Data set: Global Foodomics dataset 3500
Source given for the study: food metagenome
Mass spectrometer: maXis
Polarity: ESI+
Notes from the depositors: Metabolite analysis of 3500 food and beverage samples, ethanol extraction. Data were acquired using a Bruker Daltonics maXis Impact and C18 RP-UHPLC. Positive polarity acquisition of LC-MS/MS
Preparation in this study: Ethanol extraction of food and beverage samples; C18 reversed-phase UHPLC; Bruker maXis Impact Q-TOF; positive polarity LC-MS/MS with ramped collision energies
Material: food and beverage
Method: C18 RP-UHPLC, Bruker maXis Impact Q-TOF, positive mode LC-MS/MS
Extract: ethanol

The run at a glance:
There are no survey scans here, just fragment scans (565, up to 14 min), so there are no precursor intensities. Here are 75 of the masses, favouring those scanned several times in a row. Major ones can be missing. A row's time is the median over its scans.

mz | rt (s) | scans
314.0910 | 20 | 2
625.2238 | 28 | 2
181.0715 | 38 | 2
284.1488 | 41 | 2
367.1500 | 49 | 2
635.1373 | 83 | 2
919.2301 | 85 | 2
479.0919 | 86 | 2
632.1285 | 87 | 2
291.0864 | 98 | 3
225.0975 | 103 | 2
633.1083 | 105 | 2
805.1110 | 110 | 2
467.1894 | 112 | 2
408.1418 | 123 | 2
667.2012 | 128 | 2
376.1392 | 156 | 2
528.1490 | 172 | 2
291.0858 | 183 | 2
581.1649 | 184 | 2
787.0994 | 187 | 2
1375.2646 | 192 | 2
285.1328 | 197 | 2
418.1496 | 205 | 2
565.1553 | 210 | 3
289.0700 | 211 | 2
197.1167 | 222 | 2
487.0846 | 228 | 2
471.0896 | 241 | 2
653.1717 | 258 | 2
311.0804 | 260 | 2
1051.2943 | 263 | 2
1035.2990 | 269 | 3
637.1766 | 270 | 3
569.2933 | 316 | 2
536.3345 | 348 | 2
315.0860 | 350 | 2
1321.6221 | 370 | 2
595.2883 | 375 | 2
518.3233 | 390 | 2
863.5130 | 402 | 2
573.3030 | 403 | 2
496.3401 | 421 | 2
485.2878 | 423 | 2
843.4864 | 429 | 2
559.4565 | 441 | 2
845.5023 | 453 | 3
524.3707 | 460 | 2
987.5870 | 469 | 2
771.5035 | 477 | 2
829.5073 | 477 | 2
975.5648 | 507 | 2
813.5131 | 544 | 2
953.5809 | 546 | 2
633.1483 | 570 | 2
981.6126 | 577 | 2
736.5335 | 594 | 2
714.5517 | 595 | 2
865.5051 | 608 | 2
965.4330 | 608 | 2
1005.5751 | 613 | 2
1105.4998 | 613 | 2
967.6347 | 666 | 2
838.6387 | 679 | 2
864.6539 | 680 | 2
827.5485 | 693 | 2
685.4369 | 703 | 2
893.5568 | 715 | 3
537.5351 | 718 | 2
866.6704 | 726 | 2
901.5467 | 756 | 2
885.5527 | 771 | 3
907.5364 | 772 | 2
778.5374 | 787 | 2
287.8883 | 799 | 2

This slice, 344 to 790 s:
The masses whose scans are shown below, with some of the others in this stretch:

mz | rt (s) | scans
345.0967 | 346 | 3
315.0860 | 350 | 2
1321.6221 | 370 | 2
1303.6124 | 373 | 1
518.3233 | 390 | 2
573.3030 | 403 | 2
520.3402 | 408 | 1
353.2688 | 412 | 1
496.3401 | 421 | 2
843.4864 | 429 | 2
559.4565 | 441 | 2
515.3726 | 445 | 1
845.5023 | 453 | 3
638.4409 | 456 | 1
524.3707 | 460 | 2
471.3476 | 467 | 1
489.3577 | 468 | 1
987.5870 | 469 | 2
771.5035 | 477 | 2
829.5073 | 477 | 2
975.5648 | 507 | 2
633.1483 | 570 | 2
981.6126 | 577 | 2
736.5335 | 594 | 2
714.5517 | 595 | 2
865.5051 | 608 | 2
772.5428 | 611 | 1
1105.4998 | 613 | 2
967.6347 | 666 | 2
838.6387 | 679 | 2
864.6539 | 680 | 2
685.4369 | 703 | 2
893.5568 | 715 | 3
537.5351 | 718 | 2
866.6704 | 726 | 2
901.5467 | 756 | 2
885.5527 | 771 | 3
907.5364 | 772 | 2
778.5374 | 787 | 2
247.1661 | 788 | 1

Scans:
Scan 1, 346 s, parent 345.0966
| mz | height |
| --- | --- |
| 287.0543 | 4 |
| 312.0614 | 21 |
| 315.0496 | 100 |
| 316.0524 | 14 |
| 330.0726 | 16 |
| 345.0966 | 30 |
[M+H]+, C18H16O7, COc1ccc(-c2cc(=O)c3c(O)c(OC)c(O)c(OC)c3o2)cc1, Nevadensin [level 2]. Class: Phenylpropanoids and polyketides > Flavonoids.
Annotated peaks:
- 287.0543: C15H11O6+
- 312.0614: C17H12O6+•
- 315.0496: C16H11O7+
- 330.0726: C17H14O7+•
- 345.0966: precursor

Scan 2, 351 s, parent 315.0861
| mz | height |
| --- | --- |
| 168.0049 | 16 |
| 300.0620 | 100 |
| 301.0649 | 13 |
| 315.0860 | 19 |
Level 2: Pectolinarigenin | C17H14O6 | [M+H]+ | COc1ccc(-c2cc(=O)c3c(O)c(OC)c(O)cc3o2)cc1 The spectrum does not separate it from Velutin (COc1cc(O)c2c(=O)cc(-c3ccc(O)c(OC)c3)oc2c1). Class: Phenylpropanoids and polyketides > Flavonoids.
Annotated peaks:
- 168.0049: C7H4O5+•
- 300.0620: C16H12O6+•
- 315.0860: precursor

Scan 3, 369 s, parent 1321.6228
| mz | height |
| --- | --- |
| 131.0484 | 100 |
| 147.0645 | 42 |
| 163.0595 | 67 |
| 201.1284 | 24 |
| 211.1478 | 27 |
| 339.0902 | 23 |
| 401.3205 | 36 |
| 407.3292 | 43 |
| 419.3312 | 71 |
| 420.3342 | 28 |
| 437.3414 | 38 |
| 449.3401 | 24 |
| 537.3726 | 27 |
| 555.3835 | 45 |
[M+H]+ of C66H96O27; a weak lead is Assamsaponin J, CC(=O)OC1C(OC(=O)C=Cc2ccccc2)C2(CO)C(OC(C)=O)CC3(C)C(=CCC4C5(C)CCC(OC6OC(C(=O)O)C(O)C(OC7OCC(O)C(O)C7OC7OC(C)C(O)C(O)C7O)C6OC6OC(CO)C(O)C(O)C6O)C(C)(C)C5CCC43C)C2CC1(C)C or something close to it. (p = 0.51). Class: Prenol lipids.
Annotated peaks:
- 131.0484: C9H7O+
- 147.0645: C6H11O4+
- 163.0595: C6H11O5+
- 211.1478: C16H19+
- 339.0902: C12H19O11+
- 401.3205: C30H41+
- 407.3292: C29H43O+
- 419.3312: C30H43O+
- 437.3414: C30H45O2+
- 449.3401: C31H45O2+
Candidates for C66H96O27 [M+H]+, with the chance of each:
- Assamsaponin J, CC(=O)OC1C(OC(=O)C=Cc2ccccc2)C2(CO)C(OC(C)=O)CC3(C)C(=CCC4C5(C)CCC(OC6OC(C(=O)O)C(O)C(OC7OCC(O)C(O)C7OC7OC(C)C(O)C(O)C7O)C6OC6OC(CO)C(O)C(O)C6O)C(C)(C)C5CCC43C)C2CC1(C)C: 0.35
- other: 0.65

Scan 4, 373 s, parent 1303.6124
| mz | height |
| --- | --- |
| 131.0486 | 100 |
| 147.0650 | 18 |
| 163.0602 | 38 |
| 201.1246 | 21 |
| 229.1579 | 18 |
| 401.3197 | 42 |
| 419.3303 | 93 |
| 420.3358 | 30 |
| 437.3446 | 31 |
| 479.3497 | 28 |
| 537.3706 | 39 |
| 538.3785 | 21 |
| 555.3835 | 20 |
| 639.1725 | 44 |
Comes out with scan 3, and together they fit one molecule, C66H96O27, as [M+H]+ there and [M+H-H2O]+ here. That would make the ion C66H95O26+.
Annotated peaks:
- 131.0486: C9H7O+
- 147.0650: C6H11O4+
- 163.0602: C6H11O5+
- 229.1579: C16H21O+
- 401.3197: C30H41+
- 419.3303: C30H43O+
- 437.3446: C23H49O7+
- 479.3497: C32H47O3+

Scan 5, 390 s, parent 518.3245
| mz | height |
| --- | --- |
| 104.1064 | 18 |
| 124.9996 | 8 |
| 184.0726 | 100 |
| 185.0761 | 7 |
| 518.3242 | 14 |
Level 3: LPC 18:3 | C26H48NO7P | [M+H]+.
Annotated peaks:
- 104.1064: C5H14NO+
- 124.9996: C2H6O4P+
- 184.0726: C5H15NO4P+
- 518.3242: precursor

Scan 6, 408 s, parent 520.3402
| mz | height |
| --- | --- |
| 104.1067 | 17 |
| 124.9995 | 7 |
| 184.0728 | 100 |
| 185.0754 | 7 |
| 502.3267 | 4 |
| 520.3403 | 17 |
LPC 18:2, C26H50NO7P, [M+H]+; lysophosphatidylcholine by its class-specific fragments.
Annotated peaks:
- 104.1067: C5H14NO+
- 124.9995: C2H6O4P+
- 184.0728: C5H15NO4P+
- 502.3267: C26H49NO6P+
- 520.3403: precursor

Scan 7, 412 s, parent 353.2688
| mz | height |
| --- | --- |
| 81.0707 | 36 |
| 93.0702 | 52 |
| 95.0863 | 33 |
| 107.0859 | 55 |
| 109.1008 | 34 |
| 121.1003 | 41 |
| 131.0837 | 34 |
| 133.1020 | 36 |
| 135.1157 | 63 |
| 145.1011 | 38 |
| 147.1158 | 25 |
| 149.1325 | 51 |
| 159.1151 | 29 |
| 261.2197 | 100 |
The ion is C21H37O4+. (p = 1.00).
Annotated peaks:
- 81.0707: C6H9+
- 93.0702: C7H9+
- 95.0863: C7H11+
- 107.0859: C8H11+
- 109.1008: C8H13+
- 121.1003: C9H13+
- 135.1157: C10H15+
- 145.1011: C11H13+
- 147.1158: C11H15+
- 149.1325: C11H17+
- 159.1151: C12H15+
- 261.2197: C18H29O+

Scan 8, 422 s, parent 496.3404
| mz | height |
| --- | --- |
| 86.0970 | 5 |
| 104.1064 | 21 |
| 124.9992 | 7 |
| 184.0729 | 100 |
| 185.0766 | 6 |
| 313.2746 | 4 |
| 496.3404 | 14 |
Lipid: LPC 16:0 (C24H50NO7P, [M+H]+).
Annotated peaks:
- 86.0970: C5H12N+
- 104.1064: C5H14NO+
- 124.9992: C2H6O4P+
- 184.0729: C5H15NO4P+
- 496.3404: precursor

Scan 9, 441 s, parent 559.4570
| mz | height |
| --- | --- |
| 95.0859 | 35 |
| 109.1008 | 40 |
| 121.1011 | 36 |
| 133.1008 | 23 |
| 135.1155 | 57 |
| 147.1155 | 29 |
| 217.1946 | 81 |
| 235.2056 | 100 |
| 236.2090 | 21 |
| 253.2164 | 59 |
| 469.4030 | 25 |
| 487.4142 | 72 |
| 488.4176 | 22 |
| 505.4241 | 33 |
C32H63O7+; most likely C32H62O7 as [M+H]+. No structure assigned. (p = 0.94).
Annotated peaks:
- 95.0859: C7H11+
- 109.1008: C8H13+
- 121.1011: C9H13+
- 133.1008: C10H13+
- 135.1155: C10H15+
- 147.1155: C11H15+
- 217.1946: C16H25+
- 235.2056: C16H27O+
- 253.2164: C16H29O2+
- 469.4030: C32H53O2+
- 487.4142: C32H55O3+
- 505.4241: C32H57O4+
Candidates for C32H62O7 [M+H]+, with the chance of each:
- O=C(O)CCCCCCCCC(O)CCCCCCOC(=O)CCCCCCCCC(O)CCCCCCO: 0.17
- O=C(O)CCCCCCCCC(CCCCCCO)OC(=O)CCCCCCCCC(O)CCCCCCO: 0.06
- other: 0.77

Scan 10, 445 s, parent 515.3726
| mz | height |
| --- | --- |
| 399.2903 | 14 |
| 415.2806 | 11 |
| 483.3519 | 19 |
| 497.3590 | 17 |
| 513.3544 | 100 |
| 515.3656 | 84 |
Formula only (level 4): ion C32H51O5+; adduct uncertain.
Annotated peaks:
- 399.2903: C26H39O3+
- 415.2806: C26H39O4+
- 497.3590: C32H49O4+
- 515.3656: precursor

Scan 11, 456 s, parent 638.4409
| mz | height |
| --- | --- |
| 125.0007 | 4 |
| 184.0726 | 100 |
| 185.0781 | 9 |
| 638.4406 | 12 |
Tentatively the lipid PC O-24:1;O2 (C32H64NO9P, [M+H]+). (p = 0.73).
Annotated peaks:
- 184.0726: C5H15NO4P+
- 638.4406: precursor

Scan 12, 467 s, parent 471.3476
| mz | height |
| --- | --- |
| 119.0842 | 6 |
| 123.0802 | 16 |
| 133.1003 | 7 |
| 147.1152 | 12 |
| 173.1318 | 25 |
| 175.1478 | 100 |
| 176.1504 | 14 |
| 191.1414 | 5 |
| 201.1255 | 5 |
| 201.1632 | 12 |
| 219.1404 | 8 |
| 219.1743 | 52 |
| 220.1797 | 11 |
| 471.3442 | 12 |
The ion is C30H47O4+. (p = 0.99). Class: Prenol lipids.
Annotated peaks:
- 119.0842: C9H11+
- 123.0802: C8H11O+
- 133.1003: C10H13+
- 147.1152: C11H15+
- 173.1318: C13H17+
- 175.1478: C13H19+
- 191.1414: C13H19O+
- 201.1255: C14H17O+
- 201.1632: C15H21+
- 219.1743: C15H23O+
- 471.3442: precursor

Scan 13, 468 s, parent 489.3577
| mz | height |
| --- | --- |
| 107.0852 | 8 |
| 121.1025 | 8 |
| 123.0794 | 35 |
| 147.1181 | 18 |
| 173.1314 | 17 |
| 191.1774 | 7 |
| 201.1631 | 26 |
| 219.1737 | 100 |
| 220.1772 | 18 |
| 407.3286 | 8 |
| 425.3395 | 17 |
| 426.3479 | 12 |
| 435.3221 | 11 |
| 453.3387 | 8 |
The ion is C30H49O5+. (p = 0.99).
Annotated peaks:
- 107.0852: C8H11+
- 123.0794: C8H11O+
- 173.1314: C13H17+
- 191.1774: C14H23+
- 201.1631: C15H21+
- 219.1737: C15H23O+
- 407.3286: C29H43O+
- 425.3395: C29H45O2+
- 426.3479: C29H46O2+•
- 435.3221: C30H43O2+
Candidates for C30H48O5 [M+H]+, with the chance of each:
- euscaphic acid, CC1CCC2(C(=O)O)CCC3(C)C(=CCC4C5(C)CC(O)C(O)C(C)(C)C5CCC43C)C2C1(C)O: 0.16
- CC(CC(O)C(C)(C)C(=O)O)C1=C2CC(O)C3C4(C)CCC(=O)C(C)(C)C4CCC3(C)C2(C)CC1: 0.10
- CC1(C)CCC2(C(=O)O)CCC3(C)C4(C)CCC5C(C)(C)C(O)CCC5(C)C4C(=O)CC3(O)C2C1: 0.04
- other: 0.70

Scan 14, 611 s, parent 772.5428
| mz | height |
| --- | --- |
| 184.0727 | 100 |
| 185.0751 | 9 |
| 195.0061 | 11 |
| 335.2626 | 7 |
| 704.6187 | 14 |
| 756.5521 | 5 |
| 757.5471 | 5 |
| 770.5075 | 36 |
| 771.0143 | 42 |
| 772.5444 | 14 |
[M+H]+ of PC 34:3;O, C42H78NO9P. (p = 0.94).
Annotated peaks:
- 184.0727: C5H15NO4P+
- 772.5444: precursor

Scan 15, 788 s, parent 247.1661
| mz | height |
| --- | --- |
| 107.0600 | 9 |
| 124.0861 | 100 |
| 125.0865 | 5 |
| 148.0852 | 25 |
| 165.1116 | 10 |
The ion is C12H19N6+. Another ion of the same compound would help confirm this. (p = 0.93).
Annotated peaks:
- 107.0600: C6H7N2+
- 124.0861: C6H10N3+

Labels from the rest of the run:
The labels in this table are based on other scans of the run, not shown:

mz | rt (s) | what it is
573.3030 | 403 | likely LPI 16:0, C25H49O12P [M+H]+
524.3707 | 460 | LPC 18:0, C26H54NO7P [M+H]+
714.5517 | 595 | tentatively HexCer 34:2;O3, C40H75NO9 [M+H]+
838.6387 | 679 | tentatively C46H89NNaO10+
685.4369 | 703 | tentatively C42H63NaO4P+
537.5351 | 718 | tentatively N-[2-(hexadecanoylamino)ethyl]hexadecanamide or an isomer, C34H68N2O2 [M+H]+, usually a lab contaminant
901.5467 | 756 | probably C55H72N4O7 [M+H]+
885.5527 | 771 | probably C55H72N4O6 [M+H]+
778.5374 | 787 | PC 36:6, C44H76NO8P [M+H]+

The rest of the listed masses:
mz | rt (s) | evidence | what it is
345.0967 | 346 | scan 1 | putatively Nevadensin, C18H16O7 [M+H]+
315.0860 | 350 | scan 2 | putatively Pectolinarigenin or an isomer, C17H14O6 [M+H]+
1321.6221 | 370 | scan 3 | tentatively Assamsaponin J or an isomer, C66H96O27 [M+H]+
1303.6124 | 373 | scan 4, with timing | probably [M+H-H2O]+ of the molecule that gives 1321.6221 (tentatively Assamsaponin J or an isomer)
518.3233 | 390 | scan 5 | LPC 18:3, C26H48NO7P [M+H]+
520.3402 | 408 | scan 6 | LPC 18:2, C26H50NO7P [M+H]+
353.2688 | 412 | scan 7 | C21H37O4+
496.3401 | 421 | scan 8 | LPC 16:0, C24H50NO7P [M+H]+
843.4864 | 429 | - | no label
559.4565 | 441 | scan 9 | probably C32H62O7 [M+H]+
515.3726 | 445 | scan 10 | C32H51O5+
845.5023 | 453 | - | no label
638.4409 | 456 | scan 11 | tentatively PC O-24:1;O2, C32H64NO9P [M+H]+
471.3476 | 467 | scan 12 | C30H47O4+
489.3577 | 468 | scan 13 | C30H49O5+
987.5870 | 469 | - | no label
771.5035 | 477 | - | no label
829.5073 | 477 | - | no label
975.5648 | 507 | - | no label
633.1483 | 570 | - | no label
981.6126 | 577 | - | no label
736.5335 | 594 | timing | probably [M+Na]+ of the molecule that gives 714.5517 (tentatively HexCer 34:2;O3)
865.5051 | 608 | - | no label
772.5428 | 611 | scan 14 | PC 34:3;O, C42H78NO9P [M+H]+
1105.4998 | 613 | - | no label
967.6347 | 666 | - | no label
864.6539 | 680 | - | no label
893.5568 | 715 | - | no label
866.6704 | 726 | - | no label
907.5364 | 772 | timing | probably [M+Na]+ of the molecule that gives 885.5527 (C55H72N4O6)
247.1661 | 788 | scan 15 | probably C12H19N6+

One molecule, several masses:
- At 370 s, 2 masses probably come from one molecule, tentatively Assamsaponin J or an isomer (C66H96O27): 1321.6221 [M+H]+ and 1303.6124 [M+H-H2O]+.
- At 595 s, 2 masses probably come from one molecule, tentatively HexCer 34:2;O3 (C40H75NO9): 714.5517 [M+H]+ and 736.5335 [M+Na]+.
- At 771 s, 2 masses probably come from one molecule, C55H72N4O6: 885.5527 [M+H]+ and 907.5364 [M+Na]+.